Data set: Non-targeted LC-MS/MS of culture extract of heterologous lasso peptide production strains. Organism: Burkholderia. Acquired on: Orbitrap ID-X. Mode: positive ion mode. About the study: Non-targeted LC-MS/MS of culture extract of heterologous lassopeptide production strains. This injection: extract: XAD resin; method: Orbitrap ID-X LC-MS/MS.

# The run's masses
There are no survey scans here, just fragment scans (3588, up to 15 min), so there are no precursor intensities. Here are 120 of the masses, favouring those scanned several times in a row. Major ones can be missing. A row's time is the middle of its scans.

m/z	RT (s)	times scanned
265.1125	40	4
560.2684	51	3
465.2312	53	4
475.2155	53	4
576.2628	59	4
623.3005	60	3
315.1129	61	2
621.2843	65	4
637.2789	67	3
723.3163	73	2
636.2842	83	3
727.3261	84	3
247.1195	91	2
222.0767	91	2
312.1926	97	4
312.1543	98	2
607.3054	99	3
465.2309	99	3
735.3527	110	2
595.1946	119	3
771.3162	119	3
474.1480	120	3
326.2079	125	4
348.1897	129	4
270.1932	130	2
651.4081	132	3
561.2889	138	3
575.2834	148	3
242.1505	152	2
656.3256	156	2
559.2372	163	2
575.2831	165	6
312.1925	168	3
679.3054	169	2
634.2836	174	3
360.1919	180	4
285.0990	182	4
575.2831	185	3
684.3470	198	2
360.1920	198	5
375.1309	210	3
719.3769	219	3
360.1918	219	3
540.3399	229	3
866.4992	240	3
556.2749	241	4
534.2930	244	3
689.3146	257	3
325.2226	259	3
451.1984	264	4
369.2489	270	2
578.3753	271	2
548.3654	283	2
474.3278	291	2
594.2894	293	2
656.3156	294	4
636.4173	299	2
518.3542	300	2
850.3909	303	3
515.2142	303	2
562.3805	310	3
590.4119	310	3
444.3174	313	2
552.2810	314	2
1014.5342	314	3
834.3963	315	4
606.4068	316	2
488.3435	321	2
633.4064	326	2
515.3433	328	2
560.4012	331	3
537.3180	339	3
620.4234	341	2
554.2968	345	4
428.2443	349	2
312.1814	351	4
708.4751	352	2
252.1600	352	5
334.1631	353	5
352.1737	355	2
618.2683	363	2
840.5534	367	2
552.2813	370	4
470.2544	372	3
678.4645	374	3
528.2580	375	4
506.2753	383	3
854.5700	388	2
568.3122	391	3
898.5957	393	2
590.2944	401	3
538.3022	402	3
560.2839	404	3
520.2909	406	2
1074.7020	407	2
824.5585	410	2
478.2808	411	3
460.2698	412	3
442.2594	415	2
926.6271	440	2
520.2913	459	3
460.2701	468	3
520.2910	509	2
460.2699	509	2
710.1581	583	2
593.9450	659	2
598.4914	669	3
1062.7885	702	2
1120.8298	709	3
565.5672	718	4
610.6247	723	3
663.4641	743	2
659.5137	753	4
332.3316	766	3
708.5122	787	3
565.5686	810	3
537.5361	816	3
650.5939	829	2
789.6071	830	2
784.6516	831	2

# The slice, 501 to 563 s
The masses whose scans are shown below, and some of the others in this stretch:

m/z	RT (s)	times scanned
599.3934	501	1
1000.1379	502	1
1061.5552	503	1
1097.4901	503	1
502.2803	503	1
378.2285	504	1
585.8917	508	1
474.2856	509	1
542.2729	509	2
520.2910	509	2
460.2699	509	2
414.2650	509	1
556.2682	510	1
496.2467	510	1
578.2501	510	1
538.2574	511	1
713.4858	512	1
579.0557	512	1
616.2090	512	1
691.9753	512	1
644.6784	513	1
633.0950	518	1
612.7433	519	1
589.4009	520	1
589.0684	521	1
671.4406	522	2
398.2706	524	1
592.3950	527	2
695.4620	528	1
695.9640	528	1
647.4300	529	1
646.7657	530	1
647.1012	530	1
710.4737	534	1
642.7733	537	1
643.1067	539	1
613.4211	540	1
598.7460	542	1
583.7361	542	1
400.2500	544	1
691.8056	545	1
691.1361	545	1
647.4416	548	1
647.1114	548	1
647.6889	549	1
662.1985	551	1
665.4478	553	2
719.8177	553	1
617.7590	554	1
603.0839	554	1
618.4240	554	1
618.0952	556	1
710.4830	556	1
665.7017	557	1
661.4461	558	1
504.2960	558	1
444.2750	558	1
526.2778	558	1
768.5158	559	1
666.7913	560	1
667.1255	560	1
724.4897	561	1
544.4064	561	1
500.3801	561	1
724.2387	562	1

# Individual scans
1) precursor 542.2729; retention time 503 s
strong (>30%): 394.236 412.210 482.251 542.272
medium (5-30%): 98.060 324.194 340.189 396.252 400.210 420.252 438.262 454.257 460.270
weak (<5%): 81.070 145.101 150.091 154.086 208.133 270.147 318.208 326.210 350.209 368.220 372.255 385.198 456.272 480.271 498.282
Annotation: [M+Na]+ of C28H41NO8; a weak lead is Thailanstatin D, CC(=O)OC(C)C=CC(=O)NC1CC(C)C(CC=C(C)C=CC2CC3(CO3)CC(CC(=O)O)O2)OC1C or something close to it.
Candidates for C28H41NO8 [M+Na]+, with the chance of each:
Thailanstatin D, CC(=O)OC(C)C=CC(=O)NC1CC(C)C(CC=C(C)C=CC2CC3(CO3)CC(CC(=O)O)O2)OC1C, p=28%
Spliceostatin D, C=C1CC(CC(=O)O)OC(C=CC(C)=CCC2OC(C)C(NC(=O)C=CC(C)OC(C)=O)CC2C)C1O, p=7%
C=C1OC12CC(C)(O)OC(C=CC(C)=CCC1OC(C)C(NC(=O)C=CC(C)OC(C)=O)CC1C)C2O, p=5%
other, p=60%
Annotated peaks:
98.060: C5H8NO+
150.091: C9H12NO+
154.086: C8H12NO2+
208.133: C12H18NO2+
270.147: C15H21NNaO2+
324.194: C19H27NNaO2+
340.189: C19H27NNaO3+
350.209: C21H29NNaO2+ (C7H12O6 lost)
368.220: C21H31NNaO3+ (C7H10O5 lost)
372.255: C23H34NO3+ (C5H7NaO5 lost)
394.236: C23H33NNaO3+ (C5H8O5 lost)
396.252: C23H35NNaO3+ (C5H6O5 lost)
400.210: C21H31NNaO5+ (C7H10O3 lost)
412.210: C22H31NNaO5+ (C6H10O3 lost)
420.252: C25H35NNaO3+ (C3H6O5 lost)
438.262: C25H37NNaO4+ (C3H4O4 lost)
454.257: C25H37NNaO5+ (C3H4O3 lost)
456.272: C25H39NNaO5+ (C3H2O3 lost)
460.270: C26H38NO6+ (C2H3NaO2 lost)
482.251: C26H37NNaO6+ (C2H4O2 lost)
498.282: C27H41NNaO6+ (CO2 lost)
542.272: precursor

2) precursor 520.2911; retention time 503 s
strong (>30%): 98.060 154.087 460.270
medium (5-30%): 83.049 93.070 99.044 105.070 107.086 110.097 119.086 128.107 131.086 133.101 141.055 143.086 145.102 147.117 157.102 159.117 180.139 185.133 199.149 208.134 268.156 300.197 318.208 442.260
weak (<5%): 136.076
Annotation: Elutes with scan 1, and together they fit one molecule, C28H41NO8, as [M+Na]+ there and [M+H]+ here. The ion is then C28H42NO8+.
Annotated peaks:
83.049: C5H7O+
93.070: C7H9+
98.060: C5H8NO+
99.044: C5H7O2+
105.070: C8H9+
107.086: C8H11+
110.097: C7H12N+
119.086: C9H11+
128.107: C7H14NO+
131.086: C10H11+
136.076: C8H10NO+
141.055: C7H9O3+
143.086: C11H11+
145.102: C11H13+
147.117: C11H15+
154.087: C8H12NO2+
157.102: C12H13+
159.117: C12H15+
180.139: C11H18NO+
185.133: C14H17+
199.149: C15H19+
208.134: C12H18NO2+
318.208: C19H28NO3+
442.260: C26H36NO5+ (C2H6O3 lost)
460.270: C26H38NO6+ (C2H4O2 lost)

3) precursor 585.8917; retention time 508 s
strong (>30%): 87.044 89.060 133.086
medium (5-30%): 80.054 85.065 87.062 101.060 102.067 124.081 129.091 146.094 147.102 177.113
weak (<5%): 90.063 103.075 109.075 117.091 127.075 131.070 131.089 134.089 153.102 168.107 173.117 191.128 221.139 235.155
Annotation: By mass alone: 147.102 C7H15O3+, 129.091 C7H13O2+, 101.060 C5H9O2+, 89.060 C4H9O2+, 87.044 C4H7O2+, 85.065 C5H9O+. Often a marker: 89.060 (polyethylene glycol unit); isomers are possible.

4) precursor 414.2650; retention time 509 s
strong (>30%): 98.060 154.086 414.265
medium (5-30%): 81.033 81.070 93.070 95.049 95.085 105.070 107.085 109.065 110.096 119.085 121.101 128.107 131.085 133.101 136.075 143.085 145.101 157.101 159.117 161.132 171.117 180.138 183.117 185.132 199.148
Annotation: Composition C25H36NO4+; not identified further.
Annotated peaks:
81.033: C5H5O+
81.070: C6H9+
93.070: C7H9+
95.049: C6H7O+
95.085: C7H11+
98.060: C5H8NO+
105.070: C8H9+
107.085: C8H11+
109.065: C7H9O+
110.096: C7H12N+
119.085: C9H11+
121.101: C9H13+
128.107: C7H14NO+
131.085: C10H11+
136.075: C8H10NO+
143.085: C11H11+
145.101: C11H13+
154.086: C8H12NO2+
157.101: C12H13+
159.117: C12H15+
161.132: C12H17+
171.117: C13H15+
180.138: C11H18NO+
183.117: C14H15+
185.132: C14H17+
199.148: C15H19+
414.265: precursor

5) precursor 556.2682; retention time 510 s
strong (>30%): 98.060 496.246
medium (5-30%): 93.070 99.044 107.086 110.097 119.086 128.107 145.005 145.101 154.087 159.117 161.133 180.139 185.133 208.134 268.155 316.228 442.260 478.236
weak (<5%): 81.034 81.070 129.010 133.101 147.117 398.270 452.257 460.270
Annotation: Likely formula C28H42ClNO8 ([M+H]+, ion C28H43ClNO8+).
Candidates for C28H42ClNO8 [M+H]+, with the chance of each:
Spliceostatin F, CC(=O)OC(C)C=CC(=O)NC1CC(C)C(CC=C(C)C=CC2CC(O)(CCl)CC(CC(=O)O)O2)OC1C, p=18%
other, p=82%
Annotated peaks:
81.070: C6H9+
93.070: C7H9+
98.060: C5H8NO+
99.044: C5H7O2+
107.086: C8H11+
110.097: C7H12N+
119.086: C9H11+
128.107: C7H14NO+
129.010: C6H6ClO+
145.005: C6H6ClO2+
145.101: C11H13+
147.117: C11H15+
154.087: C8H12NO2+
159.117: C12H15+
161.133: C12H17+
180.139: C11H18NO+
185.133: C14H17+
208.134: C12H18NO2+
268.155: C14H22NO4+
316.228: C20H30NO2+
398.270: C25H36NO3+ (C3H7ClO5 lost)
442.260: C26H36NO5+
460.270: C26H38NO6+ (C2H5ClO2 lost)
478.236: C26H37ClNO5+ (C2H6O3 lost)
496.246: C26H39ClNO6+ (C2H4O2 lost)

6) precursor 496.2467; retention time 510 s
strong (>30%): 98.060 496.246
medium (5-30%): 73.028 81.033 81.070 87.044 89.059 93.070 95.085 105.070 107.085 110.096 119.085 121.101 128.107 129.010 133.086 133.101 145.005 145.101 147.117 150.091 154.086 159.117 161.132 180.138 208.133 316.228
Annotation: Precursor ion composition C25H39NO7P+; no structure assigned.
Annotated peaks:
73.028: C3H5O2+
81.033: C5H5O+
81.070: C6H9+
87.044: C4H7O2+
93.070: C7H9+
95.085: C7H11+
98.060: C5H8NO+
105.070: C8H9+
107.085: C8H11+
110.096: C7H12N+
119.085: C9H11+
121.101: C9H13+
128.107: C7H14NO+
145.005: C5H6O3P+
145.101: C11H13+
147.117: C11H15+
150.091: C9H12NO+
154.086: C8H12NO2+
159.117: C12H15+
161.132: C12H17+
180.138: C11H18NO+
208.133: C12H18NO2+
316.228: C20H30NO2+ (C5H9O5P lost)
496.246: precursor

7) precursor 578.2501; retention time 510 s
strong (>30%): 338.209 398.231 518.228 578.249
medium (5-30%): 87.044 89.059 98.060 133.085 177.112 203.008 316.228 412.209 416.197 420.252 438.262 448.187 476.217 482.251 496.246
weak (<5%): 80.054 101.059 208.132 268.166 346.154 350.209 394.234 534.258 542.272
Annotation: Appears at about the same time as scan 5, and together they fit one molecule, C28H42ClNO8, as [M+H]+ there and [M+Na]+ here. [M+Na]+ of C28H42ClNO8; a weak lead is Spliceostatin F, CC(=O)OC(C)C=CC(=O)NC1CC(C)C(CC=C(C)C=CC2CC(O)(CCl)CC(CC(=O)O)O2)OC1C or something close to it.
Candidates for C28H42ClNO8 [M+Na]+, with the chance of each:
Spliceostatin F, CC(=O)OC(C)C=CC(=O)NC1CC(C)C(CC=C(C)C=CC2CC(O)(CCl)CC(CC(=O)O)O2)OC1C, p=41%
other, p=59%
Annotated peaks:
87.044: C4H7O2+
98.060: C5H8NO+
101.059: C5H9O2+
203.008: C6H9ClNaO4+
208.132: C12H18NO2+
268.166: C16H23NNaO+
316.228: C20H30NO2+
346.154: C18H26ClNNaO2+
394.234: C23H33NNaO3+ (C5H9ClO5 lost)
416.197: C22H32ClNNaO3+ (C6H10O5 lost)
438.262: C25H37NNaO4+ (C3H5ClO4 lost)
448.187: C22H32ClNNaO5+ (C6H10O3 lost)
476.217: C24H36ClNNaO5+ (C4H6O3 lost)
496.246: C26H39ClNO6+ (C2H3NaO2 lost)
518.228: C26H38ClNNaO6+ (C2H4O2 lost)
534.258: C27H42ClNNaO6+ (CO2 lost)
542.272: C28H41NNaO8+ (HCl lost)
578.249: precursor

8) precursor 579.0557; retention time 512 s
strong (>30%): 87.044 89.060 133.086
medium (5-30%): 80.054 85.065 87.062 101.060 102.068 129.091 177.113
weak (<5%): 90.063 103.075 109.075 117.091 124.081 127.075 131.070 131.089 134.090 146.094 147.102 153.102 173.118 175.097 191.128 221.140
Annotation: Tentative formulas, best first: C24H20O15P+, score 0.16. By mass alone: 129.091 C7H13O2+, 101.060 C5H9O2+, 89.060 C4H9O2+, 87.044 C4H7O2+, 85.065 C5H9O+. Often a marker: 89.060 (polyethylene glycol unit); isomers are possible.

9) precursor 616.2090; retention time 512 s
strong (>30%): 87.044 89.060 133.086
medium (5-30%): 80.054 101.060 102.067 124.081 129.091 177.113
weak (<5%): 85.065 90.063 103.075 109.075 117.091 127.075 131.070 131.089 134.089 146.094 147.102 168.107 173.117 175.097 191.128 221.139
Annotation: By mass alone: 129.091 C7H13O2+, 101.060 C5H9O2+, 89.060 C4H9O2+, 87.044 C4H7O2+. Often a marker: 89.060 (polyethylene glycol unit); isomers are possible.

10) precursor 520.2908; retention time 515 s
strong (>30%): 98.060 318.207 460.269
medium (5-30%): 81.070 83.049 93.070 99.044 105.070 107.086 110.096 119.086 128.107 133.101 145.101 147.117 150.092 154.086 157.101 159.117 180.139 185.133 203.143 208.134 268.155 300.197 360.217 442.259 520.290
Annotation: This mass peaks at the same time as that of scan 1, and together they fit one molecule, C28H41NO8, as [M+Na]+ there and [M+H]+ here. The ion is then C28H42NO8+.
Annotated peaks:
81.070: C6H9+
83.049: C5H7O+
93.070: C7H9+
98.060: C5H8NO+
99.044: C5H7O2+
105.070: C8H9+
107.086: C8H11+
110.096: C7H12N+
119.086: C9H11+
128.107: C7H14NO+
145.101: C11H13+
147.117: C11H15+
150.092: C9H12NO+
154.086: C8H12NO2+
157.101: C12H13+
159.117: C12H15+
180.139: C11H18NO+
185.133: C14H17+
203.143: C14H19O+
208.134: C12H18NO2+
268.155: C14H22NO4+
300.197: C19H26NO2+
318.207: C19H28NO3+
360.217: C21H30NO4+ (C7H12O4 lost)
442.259: C26H36NO5+ (C2H6O3 lost)
460.269: C26H38NO6+ (C2H4O2 lost)
520.290: precursor

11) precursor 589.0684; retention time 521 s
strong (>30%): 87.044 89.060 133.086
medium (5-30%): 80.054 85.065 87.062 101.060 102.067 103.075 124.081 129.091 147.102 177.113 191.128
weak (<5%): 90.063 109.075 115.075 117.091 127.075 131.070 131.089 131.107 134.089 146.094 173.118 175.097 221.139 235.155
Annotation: Best formula C22H20O19 as [M+H]+; not identified further.
Annotated peaks:
85.065: C5H9O+
87.044: C4H7O2+
89.060: C4H9O2+
101.060: C5H9O2+
103.075: C5H11O2+
117.091: C6H13O2+
129.091: C7H13O2+

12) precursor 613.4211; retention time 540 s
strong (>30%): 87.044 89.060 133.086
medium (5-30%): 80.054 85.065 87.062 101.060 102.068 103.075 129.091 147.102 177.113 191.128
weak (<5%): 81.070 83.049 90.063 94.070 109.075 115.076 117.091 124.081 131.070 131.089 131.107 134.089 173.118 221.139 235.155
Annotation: By mass alone: 147.102 C7H15O3+, 129.091 C7H13O2+, 103.075 C5H11O2+, 101.060 C5H9O2+, 89.060 C4H9O2+, 87.044 C4H7O2+, 85.065 C5H9O+. Often a marker: 89.060 (polyethylene glycol unit); isomers are possible.

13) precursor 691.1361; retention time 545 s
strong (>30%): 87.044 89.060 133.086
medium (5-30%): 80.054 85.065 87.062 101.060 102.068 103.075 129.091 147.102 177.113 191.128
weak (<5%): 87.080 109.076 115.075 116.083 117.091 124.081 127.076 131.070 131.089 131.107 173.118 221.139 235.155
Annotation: Best formula C27H30O21 as [M+H]+; not identified further.
Annotated peaks:
85.065: C5H9O+
87.044: C4H7O2+
89.060: C4H9O2+
101.060: C5H9O2+
103.075: C5H11O2+
117.091: C6H13O2+
129.091: C7H13O2+
147.102: C7H15O3+
177.113: C8H17O4+
191.128: C9H19O4+

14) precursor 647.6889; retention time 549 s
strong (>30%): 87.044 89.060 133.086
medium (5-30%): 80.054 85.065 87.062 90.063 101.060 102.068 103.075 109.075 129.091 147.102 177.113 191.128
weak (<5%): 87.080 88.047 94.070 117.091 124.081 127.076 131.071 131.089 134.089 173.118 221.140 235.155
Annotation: By mass alone: 147.102 C7H15O3+, 129.091 C7H13O2+, 103.075 C5H11O2+, 101.060 C5H9O2+, 89.060 C4H9O2+, 87.044 C4H7O2+, 85.065 C5H9O+. Often a marker: 89.060 (polyethylene glycol unit); isomers are possible.

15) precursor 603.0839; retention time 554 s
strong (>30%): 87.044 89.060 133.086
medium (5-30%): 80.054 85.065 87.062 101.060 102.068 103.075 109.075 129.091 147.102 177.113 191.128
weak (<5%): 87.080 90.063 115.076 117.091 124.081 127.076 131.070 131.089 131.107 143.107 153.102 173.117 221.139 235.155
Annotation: C23H23O19+ fits the precursor's mass; [M+H]+ of C23H22O19. Structure not assigned.
Annotated peaks:
85.065: C5H9O+
87.044: C4H7O2+
89.060: C4H9O2+
101.060: C5H9O2+
103.075: C5H11O2+
129.091: C7H13O2+
147.102: C7H15O3+

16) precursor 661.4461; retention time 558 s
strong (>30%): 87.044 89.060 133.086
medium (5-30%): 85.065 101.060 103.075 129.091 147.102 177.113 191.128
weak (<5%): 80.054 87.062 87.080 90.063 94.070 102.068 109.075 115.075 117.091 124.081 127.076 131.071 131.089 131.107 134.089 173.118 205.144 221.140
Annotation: By mass alone: 147.102 C7H15O3+, 129.091 C7H13O2+, 103.075 C5H11O2+, 101.060 C5H9O2+, 89.060 C4H9O2+, 87.044 C4H7O2+, 85.065 C5H9O+. Often a marker: 89.060 (polyethylene glycol unit); isomers are possible.

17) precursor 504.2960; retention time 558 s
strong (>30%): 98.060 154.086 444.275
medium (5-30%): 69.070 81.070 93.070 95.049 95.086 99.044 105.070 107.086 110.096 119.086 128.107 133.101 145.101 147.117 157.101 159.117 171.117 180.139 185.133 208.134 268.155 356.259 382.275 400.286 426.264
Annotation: Likely formula C28H41NO7 ([M+H]+, ion C28H42NO7+).
Candidates, with the chance of each:
CC(=O)OC(C)C=CC(=O)NC1CC(C)C(CC=C(C)C=CC2OC3(CC3)CC3(CO3)C2O)OC1C as [M+H]+, p=18%
Spliceostatin B, C=C1CC(C=CC(C)=CCC2OC(C)C(NC(=O)C=CC(C)OC(C)=O)CC2C)OC(CC(=O)O)C1 as [M+H]+, p=9%
COC1(C)CC2(CO2)C(O)C(C=CC(C)=CCC2OC(C)C(NC(=O)C=CC(C)OC(C)=O)CC2C)O1 as [M+H-H2O]+, p=3%
other, p=70%
Annotated peaks:
69.070: C5H9+
81.070: C6H9+
93.070: C7H9+
95.049: C6H7O+
95.086: C7H11+
98.060: C5H8NO+
99.044: C5H7O2+
105.070: C8H9+
107.086: C8H11+
110.096: C7H12N+
119.086: C9H11+
128.107: C7H14NO+
145.101: C11H13+
147.117: C11H15+
154.086: C8H12NO2+
157.101: C12H13+
159.117: C12H15+
171.117: C13H15+
180.139: C11H18NO+
185.133: C14H17+
208.134: C12H18NO2+
268.155: C14H22NO4+
356.259: C23H34NO2+ (C5H8O5 lost)
382.275: C25H36NO2+ (C3H6O5 lost)
400.286: C25H38NO3+ (C3H4O4 lost)
426.264: C26H36NO4+ (C2H6O3 lost)
444.275: C26H38NO5+ (C2H4O2 lost)

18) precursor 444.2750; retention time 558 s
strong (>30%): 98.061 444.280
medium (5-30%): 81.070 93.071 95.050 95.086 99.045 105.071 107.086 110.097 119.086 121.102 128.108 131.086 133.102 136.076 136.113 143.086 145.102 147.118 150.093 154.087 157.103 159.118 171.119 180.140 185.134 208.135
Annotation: By mass alone: 143.086 C11H11+, 136.076 C8H10NO+, 110.097 C7H12N+, 99.045 C5H7O2+, 95.086 C7H11+, 95.050 C6H7O+, 81.070 C6H9+.

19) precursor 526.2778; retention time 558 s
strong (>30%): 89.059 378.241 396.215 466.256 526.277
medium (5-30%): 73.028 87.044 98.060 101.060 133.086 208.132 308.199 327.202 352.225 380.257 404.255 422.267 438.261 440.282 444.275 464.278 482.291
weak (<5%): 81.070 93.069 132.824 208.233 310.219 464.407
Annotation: Comes out with scan 17, and together they fit one molecule, C28H41NO7, as [M+H]+ there and [M+Na]+ here. That would make the ion C28H41NNaO7+.
Candidates for C28H41NO7 [M+Na]+, with the chance of each:
Spliceostatin B, C=C1CC(C=CC(C)=CCC2OC(C)C(NC(=O)C=CC(C)OC(C)=O)CC2C)OC(CC(=O)O)C1, p=12%
CC(=O)OC(C)C=CC(=O)NC1CC(C)C(CC=C(C)C=CC2OC3(CC3)CC3(CO3)C2O)OC1C, p=6%
CC(=O)OC(C)C=CC(=O)NC1CC(C)C(CC=C(C)C=CC2CC3(CO3)CC(CC=O)O2)OC1C, p=4%
other, p=78%
Annotated peaks:
73.028: C3H5O2+
81.070: C6H9+
87.044: C4H7O2+
93.069: C7H9+
98.060: C5H8NO+
101.060: C5H9O2+
308.199: C19H27NNaO+
352.225: C21H31NNaO2+ (C7H10O5 lost)
378.241: C23H33NNaO2+ (C5H8O5 lost)
380.257: C23H35NNaO2+ (C5H6O5 lost)
396.215: C22H31NNaO4+ (C6H10O3 lost)
404.255: C25H35NNaO2+ (C3H6O5 lost)
422.267: C25H37NNaO3+ (C3H4O4 lost)
438.261: C25H37NNaO4+ (C3H4O3 lost)
444.275: C26H38NO5+ (C2H3NaO2 lost)
464.278: C27H39NNaO4+ (CH2O3 lost)
466.256: C26H37NNaO5+ (C2H4O2 lost)
526.277: precursor

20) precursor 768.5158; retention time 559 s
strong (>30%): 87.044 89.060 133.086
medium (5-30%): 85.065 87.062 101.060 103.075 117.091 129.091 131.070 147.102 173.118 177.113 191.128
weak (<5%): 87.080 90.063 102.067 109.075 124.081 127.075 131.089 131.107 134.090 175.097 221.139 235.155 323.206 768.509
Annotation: By mass alone: 173.118 C9H17O3+, 147.102 C7H15O3+, 131.070 C6H11O3+, 129.091 C7H13O2+, 117.091 C6H13O2+, 103.075 C5H11O2+, 101.060 C5H9O2+, 89.060 C4H9O2+, 87.044 C4H7O2+, 85.065 C5H9O+. Often a marker: 89.060 (polyethylene glycol unit); isomers are possible.

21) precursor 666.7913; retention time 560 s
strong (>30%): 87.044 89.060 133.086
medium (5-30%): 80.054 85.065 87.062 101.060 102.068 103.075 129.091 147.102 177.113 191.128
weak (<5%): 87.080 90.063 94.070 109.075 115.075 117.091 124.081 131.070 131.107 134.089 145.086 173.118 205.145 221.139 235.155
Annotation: By mass alone: 147.102 C7H15O3+, 129.091 C7H13O2+, 103.075 C5H11O2+, 101.060 C5H9O2+, 89.060 C4H9O2+, 87.044 C4H7O2+, 85.065 C5H9O+. Often a marker: 89.060 (polyethylene glycol unit); isomers are possible.

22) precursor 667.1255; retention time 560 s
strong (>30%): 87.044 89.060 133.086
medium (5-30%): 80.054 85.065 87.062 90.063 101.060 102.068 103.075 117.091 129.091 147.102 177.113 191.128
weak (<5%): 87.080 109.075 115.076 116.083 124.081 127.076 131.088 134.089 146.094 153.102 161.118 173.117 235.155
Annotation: Tentative formulas, best first: C39H23O11+, score 0.30. By mass alone: 147.102 C7H15O3+, 129.091 C7H13O2+, 117.091 C6H13O2+, 103.075 C5H11O2+, 101.060 C5H9O2+, 89.060 C4H9O2+, 87.044 C4H7O2+, 85.065 C5H9O+. Often a marker: 89.060 (polyethylene glycol unit); isomers are possible.

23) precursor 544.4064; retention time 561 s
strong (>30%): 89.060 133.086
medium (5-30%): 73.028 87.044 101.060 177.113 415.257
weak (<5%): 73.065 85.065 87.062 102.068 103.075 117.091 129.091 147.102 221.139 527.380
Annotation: Tentatively CCCCCCCCOCCOCCOCCOCCOCCOCCOCCOCCOCCO (C26H54O10, [M+NH4]+). Likely class: Organooxygen compounds. A better scan would help confirm this.
Candidates for C26H54O10 [M+NH4]+, with the chance of each:
CCCCCCCCOCCOCCOCCOCCOCCOCCOCCOCCOCCO, p=56%
CCCCC(CC)COCCOCCOCCOCCOCCOCCOCCOCCOCCO, p=3%
other, p=41%
Annotated peaks:
73.028: C3H5O2+
87.044: C4H7O2+
89.060: C4H9O2+
101.060: C5H9O2+
177.113: C8H17O4+

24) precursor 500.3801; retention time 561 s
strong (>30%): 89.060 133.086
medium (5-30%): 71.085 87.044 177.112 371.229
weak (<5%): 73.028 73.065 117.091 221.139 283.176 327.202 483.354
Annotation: Tentatively CCCCCCCCOCCOCCOCCOCCOCCOCCOCCOCCO (C24H50O9, [M+NH4]+). Likely class: Organooxygen compounds.
Candidates for C24H50O9 [M+NH4]+, with the chance of each:
CCCCCCCCOCCOCCOCCOCCOCCOCCOCCOCCO, p=65%
other, p=35%
Annotated peaks:
71.085: C5H11+
87.044: C4H7O2+
89.060: C4H9O2+
177.112: C8H17O4+
371.229: C16H35O9+ (C8H19N lost)

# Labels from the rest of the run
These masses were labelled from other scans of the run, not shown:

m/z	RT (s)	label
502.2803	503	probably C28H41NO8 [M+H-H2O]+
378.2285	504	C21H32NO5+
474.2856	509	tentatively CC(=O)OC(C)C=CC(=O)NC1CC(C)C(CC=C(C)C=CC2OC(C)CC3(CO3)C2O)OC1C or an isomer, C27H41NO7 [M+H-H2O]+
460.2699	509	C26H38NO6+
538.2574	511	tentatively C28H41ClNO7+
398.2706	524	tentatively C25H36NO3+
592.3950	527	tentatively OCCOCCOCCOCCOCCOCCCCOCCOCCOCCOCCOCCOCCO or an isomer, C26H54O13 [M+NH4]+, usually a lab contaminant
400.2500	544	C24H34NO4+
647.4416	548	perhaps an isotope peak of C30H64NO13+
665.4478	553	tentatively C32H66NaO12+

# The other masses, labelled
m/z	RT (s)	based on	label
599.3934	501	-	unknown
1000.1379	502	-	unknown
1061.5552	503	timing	probably [2M+Na]+ of the molecule that gives 502.2803 (C28H41NO8)
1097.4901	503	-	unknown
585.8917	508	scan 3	unknown
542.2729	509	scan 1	tentatively Thailanstatin D or an isomer, C28H41NO8 [M+Na]+
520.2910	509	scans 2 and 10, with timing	probably [M+H]+ of the molecule that gives 542.2729 (tentatively Thailanstatin D or an isomer)
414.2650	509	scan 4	C25H36NO4+
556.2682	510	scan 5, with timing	probably [M+H]+ of the molecule that gives 578.2501 (tentatively Spliceostatin F or an isomer)
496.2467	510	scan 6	C25H39NO7P+
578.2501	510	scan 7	tentatively Spliceostatin F or an isomer, C28H42ClNO8 [M+Na]+
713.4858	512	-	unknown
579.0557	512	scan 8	unknown
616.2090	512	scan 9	unknown
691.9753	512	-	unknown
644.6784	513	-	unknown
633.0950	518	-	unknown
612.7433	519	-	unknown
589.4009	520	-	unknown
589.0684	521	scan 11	probably C22H20O19 [M+H]+
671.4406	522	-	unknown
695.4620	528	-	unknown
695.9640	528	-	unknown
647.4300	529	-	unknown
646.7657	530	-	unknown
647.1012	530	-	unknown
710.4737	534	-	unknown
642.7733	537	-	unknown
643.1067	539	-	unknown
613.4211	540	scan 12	unknown
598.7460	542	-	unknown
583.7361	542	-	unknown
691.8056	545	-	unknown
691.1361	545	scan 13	probably C27H30O21 [M+H]+
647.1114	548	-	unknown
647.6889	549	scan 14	unknown
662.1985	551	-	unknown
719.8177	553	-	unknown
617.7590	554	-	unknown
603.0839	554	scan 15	probably C23H22O19 [M+H]+
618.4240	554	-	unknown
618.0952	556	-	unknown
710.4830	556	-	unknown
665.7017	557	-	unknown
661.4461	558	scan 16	unknown
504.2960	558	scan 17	probably C28H41NO7 [M+H]+
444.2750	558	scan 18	unknown
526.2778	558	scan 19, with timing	probably [M+Na]+ of the molecule that gives 504.2960 (C28H41NO7)
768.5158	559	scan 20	unknown
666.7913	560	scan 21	unknown
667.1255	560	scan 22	unknown
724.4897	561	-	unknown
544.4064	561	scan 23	tentatively CCCCCCCCOCCOCCOCCOCCOCCOCCOCCOCCOCCO, C26H54O10 [M+NH4]+, usually a lab contaminant
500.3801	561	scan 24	tentatively CCCCCCCCOCCOCCOCCOCCOCCOCCOCCOCCO, C24H50O9 [M+NH4]+, usually a lab contaminant
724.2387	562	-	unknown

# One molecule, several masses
- At 503 s, 2 masses probably come from one molecule, C28H41NO8: 502.2803 [M+H-H2O]+ and 1061.5552 [2M+Na]+.
- At 509 s, 2 masses probably come from one molecule, tentatively Thailanstatin D or an isomer (C28H41NO8): 542.2729 [M+Na]+ and 520.2910 [M+H]+.
- At 510 s, 2 masses probably come from one molecule, tentatively Spliceostatin F or an isomer (C28H42ClNO8): 578.2501 [M+Na]+ and 556.2682 [M+H]+.
- At 558 s, 2 masses probably come from one molecule, C28H41NO7: 504.2960 [M+H]+ and 526.2778 [M+Na]+.